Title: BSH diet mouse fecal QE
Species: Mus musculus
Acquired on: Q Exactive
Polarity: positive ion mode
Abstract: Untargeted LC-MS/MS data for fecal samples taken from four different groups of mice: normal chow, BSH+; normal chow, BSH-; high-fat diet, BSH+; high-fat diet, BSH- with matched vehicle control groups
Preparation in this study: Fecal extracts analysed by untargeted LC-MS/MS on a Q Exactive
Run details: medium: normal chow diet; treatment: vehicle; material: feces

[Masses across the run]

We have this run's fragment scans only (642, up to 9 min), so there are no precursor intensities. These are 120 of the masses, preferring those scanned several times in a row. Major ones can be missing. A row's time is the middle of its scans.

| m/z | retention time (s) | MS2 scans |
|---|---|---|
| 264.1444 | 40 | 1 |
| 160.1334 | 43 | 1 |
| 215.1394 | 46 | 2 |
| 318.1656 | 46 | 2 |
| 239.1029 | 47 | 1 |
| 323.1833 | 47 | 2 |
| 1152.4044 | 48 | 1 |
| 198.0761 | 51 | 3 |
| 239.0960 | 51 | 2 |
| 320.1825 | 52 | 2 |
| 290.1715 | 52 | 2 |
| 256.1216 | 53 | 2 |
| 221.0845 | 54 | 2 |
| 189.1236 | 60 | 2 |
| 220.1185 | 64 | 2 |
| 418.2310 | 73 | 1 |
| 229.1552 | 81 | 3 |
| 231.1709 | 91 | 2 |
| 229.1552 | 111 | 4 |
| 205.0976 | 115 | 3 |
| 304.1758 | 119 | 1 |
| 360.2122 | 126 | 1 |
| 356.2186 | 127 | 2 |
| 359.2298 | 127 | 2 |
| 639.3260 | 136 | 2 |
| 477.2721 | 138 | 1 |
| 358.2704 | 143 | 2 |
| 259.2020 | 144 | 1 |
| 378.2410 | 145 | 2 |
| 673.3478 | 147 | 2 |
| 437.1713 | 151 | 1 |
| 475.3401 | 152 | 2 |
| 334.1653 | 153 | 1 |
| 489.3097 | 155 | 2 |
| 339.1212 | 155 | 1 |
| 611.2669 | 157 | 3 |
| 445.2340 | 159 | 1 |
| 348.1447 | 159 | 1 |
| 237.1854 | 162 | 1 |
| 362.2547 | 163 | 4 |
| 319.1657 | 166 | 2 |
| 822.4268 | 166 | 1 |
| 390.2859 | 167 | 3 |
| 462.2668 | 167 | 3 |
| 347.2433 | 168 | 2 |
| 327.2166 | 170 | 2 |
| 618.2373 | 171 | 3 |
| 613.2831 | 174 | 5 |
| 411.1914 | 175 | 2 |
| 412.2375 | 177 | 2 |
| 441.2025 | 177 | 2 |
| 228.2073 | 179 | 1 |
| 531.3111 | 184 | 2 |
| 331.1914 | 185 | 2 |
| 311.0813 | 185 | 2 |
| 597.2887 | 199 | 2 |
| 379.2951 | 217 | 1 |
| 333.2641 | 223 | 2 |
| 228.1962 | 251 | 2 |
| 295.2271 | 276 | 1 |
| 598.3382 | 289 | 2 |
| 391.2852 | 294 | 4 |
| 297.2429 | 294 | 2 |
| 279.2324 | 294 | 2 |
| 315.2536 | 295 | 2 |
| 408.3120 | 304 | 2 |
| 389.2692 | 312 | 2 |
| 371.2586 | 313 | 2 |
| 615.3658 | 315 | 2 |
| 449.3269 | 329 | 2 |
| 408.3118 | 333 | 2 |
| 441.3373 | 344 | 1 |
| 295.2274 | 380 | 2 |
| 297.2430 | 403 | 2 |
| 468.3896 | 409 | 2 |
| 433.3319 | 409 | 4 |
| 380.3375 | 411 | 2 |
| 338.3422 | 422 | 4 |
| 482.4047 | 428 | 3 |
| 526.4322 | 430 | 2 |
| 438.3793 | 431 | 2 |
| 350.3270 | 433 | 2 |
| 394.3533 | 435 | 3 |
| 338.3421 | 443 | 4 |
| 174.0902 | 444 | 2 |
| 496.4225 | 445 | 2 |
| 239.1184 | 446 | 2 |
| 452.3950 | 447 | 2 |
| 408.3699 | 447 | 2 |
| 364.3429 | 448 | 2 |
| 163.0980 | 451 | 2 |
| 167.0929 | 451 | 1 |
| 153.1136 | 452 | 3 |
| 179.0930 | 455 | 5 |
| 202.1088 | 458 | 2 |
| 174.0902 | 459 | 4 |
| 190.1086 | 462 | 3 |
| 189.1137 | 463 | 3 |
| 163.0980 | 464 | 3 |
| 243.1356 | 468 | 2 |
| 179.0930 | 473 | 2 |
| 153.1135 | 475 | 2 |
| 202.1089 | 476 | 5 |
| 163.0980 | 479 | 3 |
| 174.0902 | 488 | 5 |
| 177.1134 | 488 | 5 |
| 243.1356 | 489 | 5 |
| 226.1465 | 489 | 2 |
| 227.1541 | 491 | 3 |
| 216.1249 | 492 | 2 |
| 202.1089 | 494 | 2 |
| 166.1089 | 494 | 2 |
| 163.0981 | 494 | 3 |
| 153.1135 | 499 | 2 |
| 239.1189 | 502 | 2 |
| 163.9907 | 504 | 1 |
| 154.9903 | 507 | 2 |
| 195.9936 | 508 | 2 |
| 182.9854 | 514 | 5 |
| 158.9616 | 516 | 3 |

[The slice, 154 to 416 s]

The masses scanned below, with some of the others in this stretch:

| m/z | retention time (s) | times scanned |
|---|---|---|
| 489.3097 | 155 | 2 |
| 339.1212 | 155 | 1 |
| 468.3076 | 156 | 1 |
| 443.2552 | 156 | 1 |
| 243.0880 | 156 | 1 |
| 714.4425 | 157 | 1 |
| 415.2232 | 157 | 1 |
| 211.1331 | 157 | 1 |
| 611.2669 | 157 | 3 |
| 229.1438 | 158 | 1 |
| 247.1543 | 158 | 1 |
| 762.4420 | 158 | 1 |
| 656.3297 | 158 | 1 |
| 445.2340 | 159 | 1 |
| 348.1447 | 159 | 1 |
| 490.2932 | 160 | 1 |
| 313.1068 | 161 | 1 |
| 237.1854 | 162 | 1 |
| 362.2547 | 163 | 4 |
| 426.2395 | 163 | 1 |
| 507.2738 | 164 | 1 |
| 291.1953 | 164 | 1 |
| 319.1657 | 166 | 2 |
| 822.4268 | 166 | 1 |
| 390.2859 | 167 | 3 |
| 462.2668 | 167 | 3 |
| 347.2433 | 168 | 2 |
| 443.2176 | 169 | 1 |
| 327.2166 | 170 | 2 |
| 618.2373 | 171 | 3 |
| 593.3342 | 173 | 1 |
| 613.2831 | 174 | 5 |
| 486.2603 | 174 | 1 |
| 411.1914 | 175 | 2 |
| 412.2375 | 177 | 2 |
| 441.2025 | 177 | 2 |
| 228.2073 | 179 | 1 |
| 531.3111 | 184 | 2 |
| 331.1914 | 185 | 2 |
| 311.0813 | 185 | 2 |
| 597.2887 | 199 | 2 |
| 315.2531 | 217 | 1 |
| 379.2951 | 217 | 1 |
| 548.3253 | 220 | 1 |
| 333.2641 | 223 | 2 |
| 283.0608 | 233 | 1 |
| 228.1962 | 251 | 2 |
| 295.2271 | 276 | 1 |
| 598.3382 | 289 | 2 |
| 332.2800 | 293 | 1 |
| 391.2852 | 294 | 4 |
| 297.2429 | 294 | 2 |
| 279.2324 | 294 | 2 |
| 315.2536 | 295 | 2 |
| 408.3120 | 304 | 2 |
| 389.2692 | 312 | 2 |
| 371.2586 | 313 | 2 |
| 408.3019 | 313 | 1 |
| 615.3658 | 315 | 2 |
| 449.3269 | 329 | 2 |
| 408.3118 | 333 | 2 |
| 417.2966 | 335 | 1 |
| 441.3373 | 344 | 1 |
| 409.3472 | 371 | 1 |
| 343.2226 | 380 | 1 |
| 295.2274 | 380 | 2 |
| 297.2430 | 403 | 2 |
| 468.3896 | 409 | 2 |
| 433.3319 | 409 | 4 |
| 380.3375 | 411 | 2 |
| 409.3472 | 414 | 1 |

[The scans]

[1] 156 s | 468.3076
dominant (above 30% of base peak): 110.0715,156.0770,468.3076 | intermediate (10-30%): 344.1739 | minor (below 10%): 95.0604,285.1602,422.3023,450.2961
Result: C24H42N3O6+; most likely C24H41N3O6 as [M+H]+. No structure assigned. (p = 0.95). Class: Carboxylic acids and derivatives.
Peak formulas, by exact mass: 95.0604 C5H7N2+; 110.0715 C5H8N3+; 156.0770 C6H10N3O2+; 422.3023 C23H40N3O4+ loss of CH2O2; 450.2961 C24H40N3O5+ loss of H2O; 468.3076 precursor

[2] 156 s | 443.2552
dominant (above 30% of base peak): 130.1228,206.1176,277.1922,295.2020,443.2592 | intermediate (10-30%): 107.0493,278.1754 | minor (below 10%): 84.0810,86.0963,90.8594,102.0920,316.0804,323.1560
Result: Formula candidates: C25H35N2O5+ 0.75. Top candidate: [M+H]+ of C25H34N2O5. If C25H35N2O5+: peaks explained: 295.2020 C16H27N2O3+, 278.1754 C16H24NO3+, 277.1922 C16H25N2O2+, 206.1176 C12H16NO2+, 130.1228 C7H16NO+, 107.0493 C7H7O+, 102.0920 C5H12NO+, 86.0963 C5H12N+, 84.0810 C5H10N+.

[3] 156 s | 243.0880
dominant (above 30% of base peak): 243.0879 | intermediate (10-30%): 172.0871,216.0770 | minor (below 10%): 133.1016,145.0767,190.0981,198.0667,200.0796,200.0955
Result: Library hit: lumichrome; C12H10N4O2; [M+H]+; Cc1cc2nc3c(=O)[nH]c(=O)[nH]c3nc2cc1C. Belongs to Organoheterocyclic compounds / Pteridines and derivatives.
Peak formulas, by exact mass: 172.0871 C10H10N3+ loss of C2HNO2; 198.0667 C11H8N3O+ loss of CH3NO; 216.0770 C11H10N3O2+ loss of HCN; 243.0879 precursor

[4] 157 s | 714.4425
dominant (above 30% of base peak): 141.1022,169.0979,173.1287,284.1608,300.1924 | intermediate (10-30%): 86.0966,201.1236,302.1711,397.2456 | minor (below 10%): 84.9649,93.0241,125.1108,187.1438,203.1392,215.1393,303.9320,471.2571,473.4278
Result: Low-mass fragments fit 173.1287 C8H17N2O2+, 169.0979 C8H13N2O2+, 141.1022 C7H13N2O+, 86.0966 C5H12N+.

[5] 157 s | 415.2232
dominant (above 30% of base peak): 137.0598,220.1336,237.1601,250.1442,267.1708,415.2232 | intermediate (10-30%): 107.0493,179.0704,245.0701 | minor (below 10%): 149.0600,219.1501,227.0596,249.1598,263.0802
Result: C23H31N2O5+; most likely C23H30N2O5 as [M+H]+. No structure assigned. (p = 0.99). Class: Phenols.
Peak formulas, by exact mass: 107.0493 C7H7O+; 137.0598 C8H9O2+; 149.0600 C9H9O2+; 179.0704 C10H11O3+; 219.1501 C13H19N2O+; 220.1336 C13H18NO2+; 237.1601 C13H21N2O2+; 249.1598 C14H21N2O2+; 250.1442 C14H20NO3+; 267.1708 C14H23N2O3+; 415.2232 precursor
Chance of each structure for C23H30N2O5 [M+H]+: COc1cc(CCC(=O)NCCCCNC(=O)CCc2ccc(O)cc2)ccc1O (in silico) 0.20; other 0.80

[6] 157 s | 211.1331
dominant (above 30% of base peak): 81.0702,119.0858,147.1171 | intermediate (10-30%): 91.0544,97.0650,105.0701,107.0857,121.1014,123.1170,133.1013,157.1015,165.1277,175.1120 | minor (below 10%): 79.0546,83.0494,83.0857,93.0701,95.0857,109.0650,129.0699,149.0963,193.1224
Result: The ion is C12H19O3+. Possibly formed in the source. (p = 1.00).
Peak formulas, by exact mass: 79.0546 C6H7+; 81.0702 C6H9+; 83.0494 C5H7O+; 83.0857 C6H11+; 91.0544 C7H7+; 93.0701 C7H9+; 95.0857 C7H11+; 97.0650 C6H9O+; 105.0701 C8H9+; 107.0857 C8H11+; 109.0650 C7H9O+; 119.0858 C9H11+ loss of C3H8O3; 121.1014 C9H13+ loss of C3H6O3; 123.1170 C9H15+ loss of C3H4O3; 129.0699 C10H9+; 133.1013 C10H13+ loss of C2H6O3; 147.1171 C11H15+ loss of CH2O2 + H2O; 149.0963 C10H13O+ loss of C2H6O2; 157.1015 C12H13+ loss of 3 H2O; 165.1277 C11H17O+ loss of CH2O2; 175.1120 C12H15O+ loss of 2 H2O; 193.1224 C12H17O2+ loss of H2O

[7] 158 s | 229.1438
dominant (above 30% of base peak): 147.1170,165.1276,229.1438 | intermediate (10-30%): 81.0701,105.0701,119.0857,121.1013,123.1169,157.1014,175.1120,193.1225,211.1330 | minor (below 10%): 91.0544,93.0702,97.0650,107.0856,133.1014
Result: [M+H]+ of C12H20O4. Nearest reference: FA 12:2;O2; the fit is partial. (fatty acid).
Peak formulas, by exact mass: 81.0701 C6H9+; 91.0544 C7H7+; 93.0702 C7H9+; 97.0650 C6H9O+; 105.0701 C8H9+; 107.0856 C8H11+; 119.0857 C9H11+; 121.1013 C9H13+; 123.1169 C9H15+; 133.1014 C10H13+; 147.1170 C11H15+; 157.1014 C12H13+; 165.1276 C11H17O+ loss of CH2O2 + H2O; 175.1120 C12H15O+ loss of 3 H2O; 193.1225 C12H17O2+ loss of 2 H2O; 229.1438 precursor

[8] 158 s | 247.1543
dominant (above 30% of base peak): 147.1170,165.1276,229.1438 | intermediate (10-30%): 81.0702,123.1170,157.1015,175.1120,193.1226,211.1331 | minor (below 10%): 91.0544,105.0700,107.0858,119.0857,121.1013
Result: C12H23O5+; most likely C12H22O5 as [M+H]+. No structure assigned. (p = 1.00).
Peak formulas, by exact mass: 81.0702 C6H9+; 91.0544 C7H7+; 105.0700 C8H9+; 107.0858 C8H11+; 119.0857 C9H11+; 121.1013 C9H13+; 123.1170 C9H15+; 147.1170 C11H15+; 157.1015 C12H13+; 165.1276 C11H17O+; 175.1120 C12H15O+; 193.1226 C12H17O2+ loss of 3 H2O; 211.1331 C12H19O3+ loss of 2 H2O; 229.1438 C12H21O4+ loss of H2O
Chance of each structure for C12H22O5 [M+H]+: 3-hydroxydodecanedioic acid, O=C(O)CCCCCCCCC(O)CC(=O)O 0.43; 6-hydroxydodecanedioic acid, O=C(O)CCCCCC(O)CCCCC(=O)O 0.08; 5-hydroxydodecanedioic acid, O=C(O)CCCCCCC(O)CCCC(=O)O 0.05; other 0.44

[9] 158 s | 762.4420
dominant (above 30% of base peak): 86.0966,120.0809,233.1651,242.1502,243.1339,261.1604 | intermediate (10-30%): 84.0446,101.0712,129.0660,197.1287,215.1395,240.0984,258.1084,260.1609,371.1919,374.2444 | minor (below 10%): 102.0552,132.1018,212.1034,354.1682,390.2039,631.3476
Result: C37H60N7O10+; most likely C37H59N7O10 as [M+H]+. No structure assigned. (p = 0.96).
Peak formulas, by exact mass: 84.0446 C4H6NO+; 86.0966 C5H12N+; 101.0712 C4H9N2O+; 102.0552 C4H8NO2+; 120.0809 C8H10N+; 129.0660 C5H9N2O2+; 132.1018 C6H14NO2+; 197.1287 C10H17N2O2+; 212.1034 C9H14N3O3+; 215.1395 C10H19N2O3+; 233.1651 C14H21N2O+; 240.0984 C10H14N3O4+; 242.1502 C11H20N3O3+; 243.1339 C11H19N2O4+; 258.1084 C10H16N3O5+; 260.1609 C11H22N3O4+; 261.1604 C15H21N2O2+; 354.1682 C17H20N7O2+; 374.2444 C21H32N3O3+

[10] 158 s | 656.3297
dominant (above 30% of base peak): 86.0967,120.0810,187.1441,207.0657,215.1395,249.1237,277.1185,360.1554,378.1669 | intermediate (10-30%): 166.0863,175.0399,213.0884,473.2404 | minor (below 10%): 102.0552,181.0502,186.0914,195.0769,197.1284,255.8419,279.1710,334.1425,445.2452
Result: C33H46N5O9+; most likely C33H45N5O9 as [M+H]+. No structure assigned. (p = 0.97). Class: Carboxylic acids and derivatives.
Peak formulas, by exact mass: 86.0967 C5H12N+; 102.0552 C4H8NO2+; 120.0810 C8H10N+; 166.0863 C9H12NO2+; 175.0399 C10H7O3+; 186.0914 C12H12NO+; 187.1441 C9H19N2O2+; 195.0769 C9H11N2O3+; 197.1284 C10H17N2O2+; 207.0657 C11H11O4+; 215.1395 C10H19N2O3+; 249.1237 C13H17N2O3+; 277.1185 C14H17N2O4+; 279.1710 C15H23N2O3+; 360.1554 C18H22N3O5+; 378.1669 C18H24N3O6+; 473.2404 C24H33N4O6+
Chance of each structure for C33H45N5O9 [M+H]+: CCC(C)C(NC(=O)C(NC(=O)C(CCC(=O)O)NC(=O)C(N)Cc1ccccc1)C(C)O)C(=O)NC(Cc1ccccc1)C(=O)O (in silico) 0.07; CC(C)CC(NC(=O)C(NC(=O)C(CCC(=O)O)NC(=O)C(N)Cc1ccccc1)C(C)O)C(=O)NC(Cc1ccccc1)C(=O)O (in silico) 0.06; other 0.87

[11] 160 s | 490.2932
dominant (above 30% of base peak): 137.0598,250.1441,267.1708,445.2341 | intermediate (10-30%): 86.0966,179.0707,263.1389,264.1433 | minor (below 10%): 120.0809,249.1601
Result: Mass differences fit C2H7N to 445.2341. Low-mass fragments fit 86.0966 C5H12N+.

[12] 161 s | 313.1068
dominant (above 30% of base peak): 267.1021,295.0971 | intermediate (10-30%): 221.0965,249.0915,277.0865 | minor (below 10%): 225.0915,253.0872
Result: C18H17O5+; most likely C18H16O5 as [M+H]+. No structure assigned. (p = 0.89).
Peak formulas, by exact mass: 221.0965 C16H13O+ loss of C2H4O4; 225.0915 C15H13O2+ loss of C3H4O3; 249.0915 C17H13O2+ loss of CH2O2 + H2O; 253.0872 C16H13O3+ loss of C2H4O2; 267.1021 C17H15O3+ loss of CH2O2; 277.0865 C18H13O3+ loss of 2 H2O; 295.0971 C18H15O4+ loss of H2O

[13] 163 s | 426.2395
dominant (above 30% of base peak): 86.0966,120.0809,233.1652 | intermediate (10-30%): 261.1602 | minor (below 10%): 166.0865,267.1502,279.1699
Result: C24H32N3O4+; most likely C24H31N3O4 as [M+H]+. No structure assigned. (p = 1.00). Class: Polypeptides.
Peak formulas, by exact mass: 86.0966 C5H12N+; 120.0809 C8H10N+; 166.0865 C9H12NO2+; 233.1652 C14H21N2O+; 261.1602 C15H21N2O2+; 267.1502 C17H19N2O+; 279.1699 C15H23N2O3+
Chance of each structure for C24H31N3O4 [M+H]+: Phe-Leu-Phe, CC(C)CC(NC(=O)C(N)Cc1ccccc1)C(=O)NC(Cc1ccccc1)C(=O)O 0.25; Leu-Phe-Phe, CC(C)CC(N)C(=O)NC(Cc1ccccc1)C(=O)NC(Cc1ccccc1)C(=O)O 0.14; Phe-Phe-Leu, CC(C)CC(NC(=O)C(Cc1ccccc1)NC(=O)C(N)Cc1ccccc1)C(=O)O 0.04; Phe-Ile-Phe, CCC(C)C(NC(=O)C(N)Cc1ccccc1)C(=O)NC(Cc1ccccc1)C(=O)O 0.03; other 0.54

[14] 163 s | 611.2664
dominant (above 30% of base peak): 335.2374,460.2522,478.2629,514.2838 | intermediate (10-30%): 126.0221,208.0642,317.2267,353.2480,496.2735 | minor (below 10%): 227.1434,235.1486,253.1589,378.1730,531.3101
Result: C26H47N2O10S2+; most likely C26H43NO10S2 as [M+NH4]+. No structure assigned. (p = 0.76).
Peak formulas, by exact mass: 126.0221 C2H8NO3S+; 208.0642 C7H14NO4S+; 227.1434 C16H19O+; 514.2838 C26H44NO7S+ loss of H3NO3S; 531.3101 C26H47N2O7S+ loss of SO3
Chance of each structure for C26H43NO10S2 [M+NH4]+: CC(CCC(=O)NCCS(=O)(=O)O)C1CCC2C3C(=O)CC4CC(OS(=O)(=O)O)CCC4(C)C3CC(O)C12C (in silico) 0.11; CC(CCC(=O)NCCS(=O)(=O)O)C1CCC2C3C(O)CC4CC(=O)CCC4(C)C3CC(OS(=O)(=O)O)C12C (in silico) 0.03; other 0.86

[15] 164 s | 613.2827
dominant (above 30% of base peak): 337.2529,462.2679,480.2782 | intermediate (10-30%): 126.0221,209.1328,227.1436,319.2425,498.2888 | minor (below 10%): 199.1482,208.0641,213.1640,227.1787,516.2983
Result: The ion is C26H49N2O10S2+.

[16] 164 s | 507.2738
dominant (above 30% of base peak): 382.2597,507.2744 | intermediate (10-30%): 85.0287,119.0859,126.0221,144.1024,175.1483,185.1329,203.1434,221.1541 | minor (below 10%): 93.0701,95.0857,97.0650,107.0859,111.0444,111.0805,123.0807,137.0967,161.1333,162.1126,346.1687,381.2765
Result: C23H43N2O8S+; most likely C23H42N2O8S as [M+H]+. No structure assigned. (p = 0.76).
Peak formulas, by exact mass: 85.0287 C4H5O2+; 93.0701 C7H9+; 95.0857 C7H11+; 97.0650 C6H9O+; 107.0859 C8H11+; 111.0444 C6H7O2+; 111.0805 C7H11O+; 119.0859 C9H11+; 123.0807 C8H11O+; 126.0221 C2H8NO3S+; 137.0967 C9H13O+; 144.1024 C7H14NO2+; 161.1333 C12H17+; 162.1126 C7H16NO3+; 175.1483 C13H19+; 185.1329 C14H17+; 203.1434 C14H19O+; 221.1541 C14H21O2+; 346.1687 C16H28NO5S+; 381.2765 C21H37N2O4+; 382.2597 C21H36NO5+; 507.2744 precursor
Chance of each structure for C23H42N2O8S [M+H]+: C[N+](C)(C)CC(CC(=O)[O-])OC(=O)CCCCCCCC=CCCCC(=O)NCCS(=O)(=O)O (in silico) 0.11; other 0.89

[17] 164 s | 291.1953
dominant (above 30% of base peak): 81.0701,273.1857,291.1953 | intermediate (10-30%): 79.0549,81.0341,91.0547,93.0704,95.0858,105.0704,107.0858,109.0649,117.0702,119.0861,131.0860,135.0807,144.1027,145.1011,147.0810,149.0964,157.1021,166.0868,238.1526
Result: Mass differences fit H2O to 273.1857. Low-mass fragments fit 149.0964 C10H13O+, 145.1011 C11H13+, 135.0807 C9H11O+, 131.0860 C10H11+, 119.0861 C9H11+, 117.0702 C9H9+, 109.0649 C7H9O+, 107.0858 C8H11+, 105.0704 C8H9+, 95.0858 C7H11+, 93.0704 C7H9+, 91.0547 C7H7+, 81.0701 C6H9+, 81.0341 C5H5O+, 79.0549 C6H7+.

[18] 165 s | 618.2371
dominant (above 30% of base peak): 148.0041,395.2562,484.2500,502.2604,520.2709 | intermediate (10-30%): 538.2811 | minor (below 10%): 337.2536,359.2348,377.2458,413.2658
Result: Tentatively 3-Sulfocholyltaurine, CC(CCC(=O)NCCS(=O)(=O)O)C1CCC2C3C(O)CC4CC(OS(=O)(=O)O)CCC4(C)C3CC(O)C12C or a related isomer (C26H45NO10S2, [M+Na]+). (p = 0.52). Class: Steroids and steroid derivatives.
Peak formulas, by exact mass: 413.2658 C24H38NaO4+; 484.2500 C25H40O7S+•; 502.2604 C25H42O8S+•; 520.2709 C26H43NNaO6S+ loss of H2O4S; 538.2811 C26H45NNaO7S+ loss of SO3
Chance of each structure for C26H45NO10S2 [M+Na]+: 3-Sulfocholyltaurine, CC(CCC(=O)NCCS(=O)(=O)O)C1CCC2C3C(O)CC4CC(OS(=O)(=O)O)CCC4(C)C3CC(O)C12C 0.14; CC(CCC(=O)NCCS(=O)(=O)O)C1CCC2C3C(OS(=O)(=O)O)CC4CC(O)CCC4(C)C3CC(O)C12C 0.09; CC(CCC(=O)NCCS(=O)(=O)O)C1CCC2C3C(OS(=O)(=O)O)C(O)C4CC(O)CCC4(C)C3CCC12C 0.07; other 0.70

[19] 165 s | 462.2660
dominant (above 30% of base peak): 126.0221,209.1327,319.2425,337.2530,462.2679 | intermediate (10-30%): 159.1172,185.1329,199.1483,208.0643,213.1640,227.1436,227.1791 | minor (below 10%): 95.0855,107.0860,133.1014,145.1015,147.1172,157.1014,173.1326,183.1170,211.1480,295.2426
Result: Ion formula probably C26H40NO4S+. Possibly formed in the source. (p = 0.64).
Peak formulas, by exact mass: 95.0855 C7H11+; 107.0860 C8H11+; 126.0221 C2H8NO3S+; 133.1014 C10H13+; 145.1015 C11H13+; 147.1172 C11H15+; 157.1014 C12H13+; 159.1172 C12H15+; 173.1326 C13H17+; 183.1170 C14H15+; 185.1329 C14H17+; 199.1483 C15H19+; 208.0643 C7H14NO4S+; 209.1327 C16H17+; 211.1480 C16H19+; 213.1640 C16H21+; 227.1436 C16H19O+; 227.1791 C17H23+; 295.2426 C22H31+; 319.2425 C24H31+; 337.2530 C24H33O+; 462.2679 precursor

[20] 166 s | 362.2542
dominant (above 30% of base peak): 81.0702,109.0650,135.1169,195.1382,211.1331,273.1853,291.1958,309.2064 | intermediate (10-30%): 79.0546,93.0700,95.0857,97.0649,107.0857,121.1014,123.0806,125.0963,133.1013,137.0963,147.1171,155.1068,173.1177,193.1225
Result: C18H36NO6+; most likely C18H32O6 as [M+NH4]+. No structure assigned. (p = 0.97).
Peak formulas, by exact mass: 79.0546 C6H7+; 81.0702 C6H9+; 93.0700 C7H9+; 95.0857 C7H11+; 97.0649 C6H9O+; 107.0857 C8H11+; 109.0650 C7H9O+; 121.1014 C9H13+; 123.0806 C8H11O+; 125.0963 C8H13O+; 133.1013 C10H13+; 135.1169 C10H15+; 137.0963 C9H13O+; 147.1171 C11H15+; 155.1068 C9H15O2+; 173.1177 C9H17O3+; 193.1225 C12H17O2+; 195.1382 C12H19O2+; 273.1853 C18H25O2+; 291.1958 C18H27O3+; 309.2064 C18H29O4+ loss of 2 H2O + NH3
Chance of each structure for C18H32O6 [M+NH4]+: delta14-10-PhytoF, CCC(O)C=CC1OC(C(O)CCCCCCCC(=O)O)CC1O 0.13; delta14-9-PhytoF, CCC(O)C=CC(O)C1CC(O)C(CCCCCCCC(=O)O)O1 0.09; delta10-13-PhytoF, CCC1OC(C(O)C=CC(O)CCCCCCCC(=O)O)CC1O 0.04; FA 18:2+4O, CCC(O)C1CC(O)C(C=CC(O)CCCCCCCC(=O)O)O1 0.04; other 0.70

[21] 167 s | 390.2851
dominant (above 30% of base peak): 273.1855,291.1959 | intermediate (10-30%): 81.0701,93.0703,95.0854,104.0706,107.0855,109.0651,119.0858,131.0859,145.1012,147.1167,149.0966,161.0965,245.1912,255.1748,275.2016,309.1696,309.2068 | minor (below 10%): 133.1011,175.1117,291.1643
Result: Ion formula probably C20H40NO6+. A better scan would help confirm this. (p = 0.72).
Peak formulas, by exact mass: 81.0701 C6H9+; 93.0703 C7H9+; 95.0854 C7H11+; 104.0706 C4H10NO2+; 107.0855 C8H11+; 109.0651 C7H9O+; 119.0858 C9H11+; 131.0859 C10H11+; 133.1011 C10H13+; 145.1012 C11H13+; 147.1167 C11H15+; 149.0966 C10H13O+; 161.0965 C11H13O+; 175.1117 C12H15O+; 245.1912 C17H25O+; 273.1855 C18H25O2+; 275.2016 C18H27O2+; 291.1959 C18H27O3+; 309.2068 C18H29O4+

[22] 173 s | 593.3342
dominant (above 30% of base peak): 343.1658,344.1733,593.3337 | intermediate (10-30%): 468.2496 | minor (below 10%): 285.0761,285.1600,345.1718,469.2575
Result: C33H45N4O6+; most likely C33H44N4O6 as [M+H]+. No structure assigned. (p = 0.74). Class: Tetrapyrroles and derivatives.
Peak formulas, by exact mass: 285.0761 C16H13O5+; 285.1600 C17H21N2O2+; 343.1658 C19H23N2O4+; 344.1733 C19H24N2O4+•; 468.2496 C26H34N3O5+; 593.3337 precursor
Chance of each structure for C33H44N4O6 [M+H]+: CCC1=C(C)C(Cc2[nH]c(C=C3N=C(CC4NC(=O)C(C)C4CC)C(C)=C3CCC(=O)O)c(CCC(=O)O)c2C)NC1=O (in silico) 0.16; other 0.84

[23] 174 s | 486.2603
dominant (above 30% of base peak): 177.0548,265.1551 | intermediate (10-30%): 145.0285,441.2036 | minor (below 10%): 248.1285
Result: Formula candidates: C26H36N3O6+ 0.59. If C26H36N3O6+: assigned ions: 441.2036 C24H29N2O6+, 265.1551 C14H21N2O3+, 248.1285 C14H18NO3+, 177.0548 C10H9O3+, 145.0285 C9H5O2+.

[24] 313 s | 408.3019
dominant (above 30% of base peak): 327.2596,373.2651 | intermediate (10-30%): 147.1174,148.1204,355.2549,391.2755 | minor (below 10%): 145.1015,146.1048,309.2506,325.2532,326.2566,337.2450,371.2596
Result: Ion formula probably C24H40NO4+. The selected precursor is its M+2 isotope peak.

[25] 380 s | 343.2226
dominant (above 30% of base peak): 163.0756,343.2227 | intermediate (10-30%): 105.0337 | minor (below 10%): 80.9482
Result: Formula candidates: C17H31N2O5+ 0.20.

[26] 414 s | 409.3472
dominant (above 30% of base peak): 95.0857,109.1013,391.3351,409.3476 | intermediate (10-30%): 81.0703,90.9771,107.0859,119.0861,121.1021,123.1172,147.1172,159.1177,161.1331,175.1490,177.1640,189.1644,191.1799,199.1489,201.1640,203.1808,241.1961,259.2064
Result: The ion is C29H45O+. (p = 1.00).
Peak formulas, by exact mass: 81.0703 C6H9+; 95.0857 C7H11+; 107.0859 C8H11+; 109.1013 C8H13+; 119.0861 C9H11+; 121.1021 C9H13+; 123.1172 C9H15+; 147.1172 C11H15+; 159.1177 C12H15+; 161.1331 C12H17+; 175.1490 C13H19+; 177.1640 C13H21+; 189.1644 C14H21+; 191.1799 C14H23+; 199.1489 C15H19+; 201.1640 C15H21+; 241.1961 C18H25+; 259.2064 C18H27O+; 409.3476 precursor

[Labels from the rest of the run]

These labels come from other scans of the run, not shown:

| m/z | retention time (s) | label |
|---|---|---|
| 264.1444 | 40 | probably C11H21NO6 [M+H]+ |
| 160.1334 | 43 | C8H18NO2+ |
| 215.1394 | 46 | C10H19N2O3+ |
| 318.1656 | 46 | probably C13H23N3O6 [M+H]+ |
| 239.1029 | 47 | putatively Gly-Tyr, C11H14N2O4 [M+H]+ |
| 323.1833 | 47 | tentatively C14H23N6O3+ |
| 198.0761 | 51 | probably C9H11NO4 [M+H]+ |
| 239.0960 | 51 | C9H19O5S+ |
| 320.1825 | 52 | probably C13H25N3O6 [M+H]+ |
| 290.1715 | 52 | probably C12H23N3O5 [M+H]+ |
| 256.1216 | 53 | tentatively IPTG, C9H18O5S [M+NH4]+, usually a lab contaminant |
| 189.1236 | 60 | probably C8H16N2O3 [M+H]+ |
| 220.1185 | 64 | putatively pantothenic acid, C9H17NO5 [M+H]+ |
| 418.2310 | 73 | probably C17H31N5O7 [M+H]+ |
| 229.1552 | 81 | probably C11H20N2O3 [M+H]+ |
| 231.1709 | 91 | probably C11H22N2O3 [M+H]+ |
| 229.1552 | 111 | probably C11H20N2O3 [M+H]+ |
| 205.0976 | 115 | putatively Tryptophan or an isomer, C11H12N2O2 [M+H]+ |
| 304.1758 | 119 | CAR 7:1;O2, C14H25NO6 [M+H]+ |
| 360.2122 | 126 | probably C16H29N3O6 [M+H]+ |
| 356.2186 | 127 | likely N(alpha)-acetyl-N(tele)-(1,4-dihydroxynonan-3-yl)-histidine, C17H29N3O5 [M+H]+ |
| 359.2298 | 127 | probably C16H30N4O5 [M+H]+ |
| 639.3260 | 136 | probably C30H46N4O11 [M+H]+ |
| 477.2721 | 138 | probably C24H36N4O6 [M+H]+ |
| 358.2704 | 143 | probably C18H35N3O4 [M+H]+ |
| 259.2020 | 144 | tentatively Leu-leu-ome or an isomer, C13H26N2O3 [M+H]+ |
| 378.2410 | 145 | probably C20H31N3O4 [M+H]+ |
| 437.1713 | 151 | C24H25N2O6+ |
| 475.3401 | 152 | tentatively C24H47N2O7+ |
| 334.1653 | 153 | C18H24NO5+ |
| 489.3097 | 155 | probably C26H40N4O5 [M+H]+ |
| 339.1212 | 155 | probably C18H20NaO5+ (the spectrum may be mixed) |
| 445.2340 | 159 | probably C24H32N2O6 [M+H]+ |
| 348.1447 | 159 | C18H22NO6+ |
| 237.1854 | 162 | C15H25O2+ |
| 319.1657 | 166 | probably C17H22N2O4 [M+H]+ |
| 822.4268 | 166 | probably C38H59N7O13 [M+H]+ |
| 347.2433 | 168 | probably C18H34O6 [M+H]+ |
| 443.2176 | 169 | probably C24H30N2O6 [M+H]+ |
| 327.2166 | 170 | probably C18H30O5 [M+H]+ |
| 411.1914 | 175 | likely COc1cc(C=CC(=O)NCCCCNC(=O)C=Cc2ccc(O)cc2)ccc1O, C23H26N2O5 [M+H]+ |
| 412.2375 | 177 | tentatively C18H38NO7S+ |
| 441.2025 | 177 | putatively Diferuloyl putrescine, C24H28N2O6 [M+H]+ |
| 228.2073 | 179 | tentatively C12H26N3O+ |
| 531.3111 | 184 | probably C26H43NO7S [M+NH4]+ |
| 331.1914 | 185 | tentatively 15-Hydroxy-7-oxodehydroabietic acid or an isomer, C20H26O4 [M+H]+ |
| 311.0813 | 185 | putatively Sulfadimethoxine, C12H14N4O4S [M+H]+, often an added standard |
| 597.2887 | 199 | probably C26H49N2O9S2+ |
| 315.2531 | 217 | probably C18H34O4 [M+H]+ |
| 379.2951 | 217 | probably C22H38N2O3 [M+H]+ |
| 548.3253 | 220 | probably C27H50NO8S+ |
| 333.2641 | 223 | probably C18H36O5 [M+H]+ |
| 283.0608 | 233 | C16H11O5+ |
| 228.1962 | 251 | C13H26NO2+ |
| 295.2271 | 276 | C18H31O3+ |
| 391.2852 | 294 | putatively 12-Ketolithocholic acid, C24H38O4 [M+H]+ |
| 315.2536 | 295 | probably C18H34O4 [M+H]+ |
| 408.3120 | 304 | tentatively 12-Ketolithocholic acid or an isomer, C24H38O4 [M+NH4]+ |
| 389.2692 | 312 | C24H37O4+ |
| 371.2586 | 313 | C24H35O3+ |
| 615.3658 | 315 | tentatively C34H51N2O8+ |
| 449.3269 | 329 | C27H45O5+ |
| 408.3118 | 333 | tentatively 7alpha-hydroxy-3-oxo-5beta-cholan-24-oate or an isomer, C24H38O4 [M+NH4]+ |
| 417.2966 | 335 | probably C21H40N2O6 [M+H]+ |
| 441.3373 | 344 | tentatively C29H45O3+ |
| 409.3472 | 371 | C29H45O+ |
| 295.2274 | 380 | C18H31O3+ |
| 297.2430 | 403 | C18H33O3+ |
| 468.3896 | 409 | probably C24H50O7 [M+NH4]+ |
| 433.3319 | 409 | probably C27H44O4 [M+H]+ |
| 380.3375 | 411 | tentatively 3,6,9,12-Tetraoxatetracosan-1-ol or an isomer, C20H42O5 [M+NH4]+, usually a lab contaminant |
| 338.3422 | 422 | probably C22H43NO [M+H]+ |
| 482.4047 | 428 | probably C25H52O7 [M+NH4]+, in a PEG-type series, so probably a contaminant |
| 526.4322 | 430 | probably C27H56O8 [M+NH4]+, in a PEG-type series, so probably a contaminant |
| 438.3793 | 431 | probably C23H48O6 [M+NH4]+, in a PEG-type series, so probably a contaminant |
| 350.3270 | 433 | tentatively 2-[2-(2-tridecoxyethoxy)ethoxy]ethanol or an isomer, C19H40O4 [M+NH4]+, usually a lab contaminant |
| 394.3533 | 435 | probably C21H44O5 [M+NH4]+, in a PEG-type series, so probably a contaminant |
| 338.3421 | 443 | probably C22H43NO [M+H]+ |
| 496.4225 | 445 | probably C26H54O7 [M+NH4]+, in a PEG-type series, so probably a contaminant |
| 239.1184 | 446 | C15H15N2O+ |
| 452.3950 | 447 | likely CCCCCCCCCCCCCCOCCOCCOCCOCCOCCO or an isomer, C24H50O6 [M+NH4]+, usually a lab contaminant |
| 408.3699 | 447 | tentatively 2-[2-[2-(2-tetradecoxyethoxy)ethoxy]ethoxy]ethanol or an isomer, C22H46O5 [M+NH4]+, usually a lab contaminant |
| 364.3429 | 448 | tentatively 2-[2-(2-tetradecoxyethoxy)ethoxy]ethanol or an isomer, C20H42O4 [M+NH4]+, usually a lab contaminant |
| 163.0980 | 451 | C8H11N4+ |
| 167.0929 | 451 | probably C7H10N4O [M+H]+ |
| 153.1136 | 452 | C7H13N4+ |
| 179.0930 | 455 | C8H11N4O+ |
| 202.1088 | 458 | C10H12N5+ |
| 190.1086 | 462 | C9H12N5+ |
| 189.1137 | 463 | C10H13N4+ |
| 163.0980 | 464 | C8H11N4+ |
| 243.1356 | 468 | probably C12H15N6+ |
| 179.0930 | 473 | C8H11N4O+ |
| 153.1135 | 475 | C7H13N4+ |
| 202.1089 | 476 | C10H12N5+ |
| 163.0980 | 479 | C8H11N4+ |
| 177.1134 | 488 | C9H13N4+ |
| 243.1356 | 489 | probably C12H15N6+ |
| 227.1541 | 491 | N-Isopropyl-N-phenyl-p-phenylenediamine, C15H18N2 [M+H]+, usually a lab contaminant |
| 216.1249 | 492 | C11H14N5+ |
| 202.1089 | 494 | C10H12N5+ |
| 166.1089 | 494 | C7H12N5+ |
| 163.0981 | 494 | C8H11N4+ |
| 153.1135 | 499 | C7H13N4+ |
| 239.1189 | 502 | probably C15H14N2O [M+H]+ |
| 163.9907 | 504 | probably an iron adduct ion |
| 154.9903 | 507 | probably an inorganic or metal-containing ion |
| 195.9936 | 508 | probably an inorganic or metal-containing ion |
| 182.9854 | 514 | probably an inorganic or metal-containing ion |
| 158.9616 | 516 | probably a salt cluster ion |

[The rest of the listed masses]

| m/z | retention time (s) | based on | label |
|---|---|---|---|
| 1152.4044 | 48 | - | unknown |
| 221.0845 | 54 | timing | probably [M+H-H2O]+ of the molecule that gives 256.1216 (tentatively IPTG), usually a lab contaminant |
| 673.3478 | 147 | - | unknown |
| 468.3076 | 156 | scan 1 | probably C24H41N3O6 [M+H]+ |
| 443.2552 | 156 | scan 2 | unknown |
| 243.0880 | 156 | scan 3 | putatively lumichrome, C12H10N4O2 [M+H]+ |
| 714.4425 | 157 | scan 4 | unknown |
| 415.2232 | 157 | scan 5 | probably C23H30N2O5 [M+H]+ |
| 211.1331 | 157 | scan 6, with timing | probably [M+H-H2O]+ of the molecule that gives 229.1438 (tentatively FA 12:2;O2 or an isomer) |
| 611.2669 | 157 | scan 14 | probably C26H43NO10S2 [M+NH4]+ |
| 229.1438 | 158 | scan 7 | tentatively FA 12:2;O2 or an isomer, C12H20O4 [M+H]+ |
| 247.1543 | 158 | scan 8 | probably C12H22O5 [M+H]+ |
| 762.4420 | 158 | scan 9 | probably C37H59N7O10 [M+H]+ |
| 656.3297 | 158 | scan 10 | probably C33H45N5O9 [M+H]+ |
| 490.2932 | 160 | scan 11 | unknown |
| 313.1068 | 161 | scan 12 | probably C18H16O5 [M+H]+ |
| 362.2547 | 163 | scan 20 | probably C18H32O6 [M+NH4]+ |
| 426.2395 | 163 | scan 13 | probably C24H31N3O4 [M+H]+ |
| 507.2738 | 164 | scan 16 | probably C23H42N2O8S [M+H]+ |
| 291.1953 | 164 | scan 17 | unknown |
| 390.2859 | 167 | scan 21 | tentatively C20H40NO6+ |
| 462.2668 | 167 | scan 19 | tentatively C26H40NO4S+ |
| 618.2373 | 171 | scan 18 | tentatively 3-Sulfocholyltaurine or an isomer, C26H45NO10S2 [M+Na]+ |
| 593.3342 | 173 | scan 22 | probably C33H44N4O6 [M+H]+ |
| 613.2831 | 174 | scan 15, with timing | probably [M+NH4]+ of the molecule that gives 618.2373 (tentatively 3-Sulfocholyltaurine or an isomer) |
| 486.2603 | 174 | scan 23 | unknown |
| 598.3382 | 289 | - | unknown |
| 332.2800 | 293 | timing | probably [M+NH4]+ of the molecule that gives 315.2536 (C18H34O4) |
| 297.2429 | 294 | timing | probably [M+H-H2O]+ of the molecule that gives 315.2536 (C18H34O4) |
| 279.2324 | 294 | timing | probably [M+H-2H2O]+ of the molecule that gives 315.2536 (C18H34O4) |
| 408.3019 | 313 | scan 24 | perhaps an isotope peak of C24H40NO4+ |
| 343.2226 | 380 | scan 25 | unknown |
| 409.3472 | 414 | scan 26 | C29H45O+ |
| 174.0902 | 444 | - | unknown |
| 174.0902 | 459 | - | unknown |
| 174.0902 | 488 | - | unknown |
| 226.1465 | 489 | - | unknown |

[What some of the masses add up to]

- At 53 s, 2 masses probably come from one molecule, tentatively IPTG (C9H18O5S), usually a lab contaminant: 256.1216 [M+NH4]+ and 221.0845 [M+H-H2O]+.
- At 158 s, 2 masses probably come from one molecule, tentatively FA 12:2;O2 or an isomer (C12H20O4): 229.1438 [M+H]+ and 211.1331 [M+H-H2O]+.
- At 171 s, 2 masses probably come from one molecule, tentatively 3-Sulfocholyltaurine or an isomer (C26H45NO10S2): 618.2373 [M+Na]+ and 613.2831 [M+NH4]+.
- At 295 s, 4 masses probably come from one molecule, C18H34O4: 315.2536 [M+H]+, 332.2800 [M+NH4]+, 297.2429 [M+H-H2O]+ and 279.2324 [M+H-2H2O]+.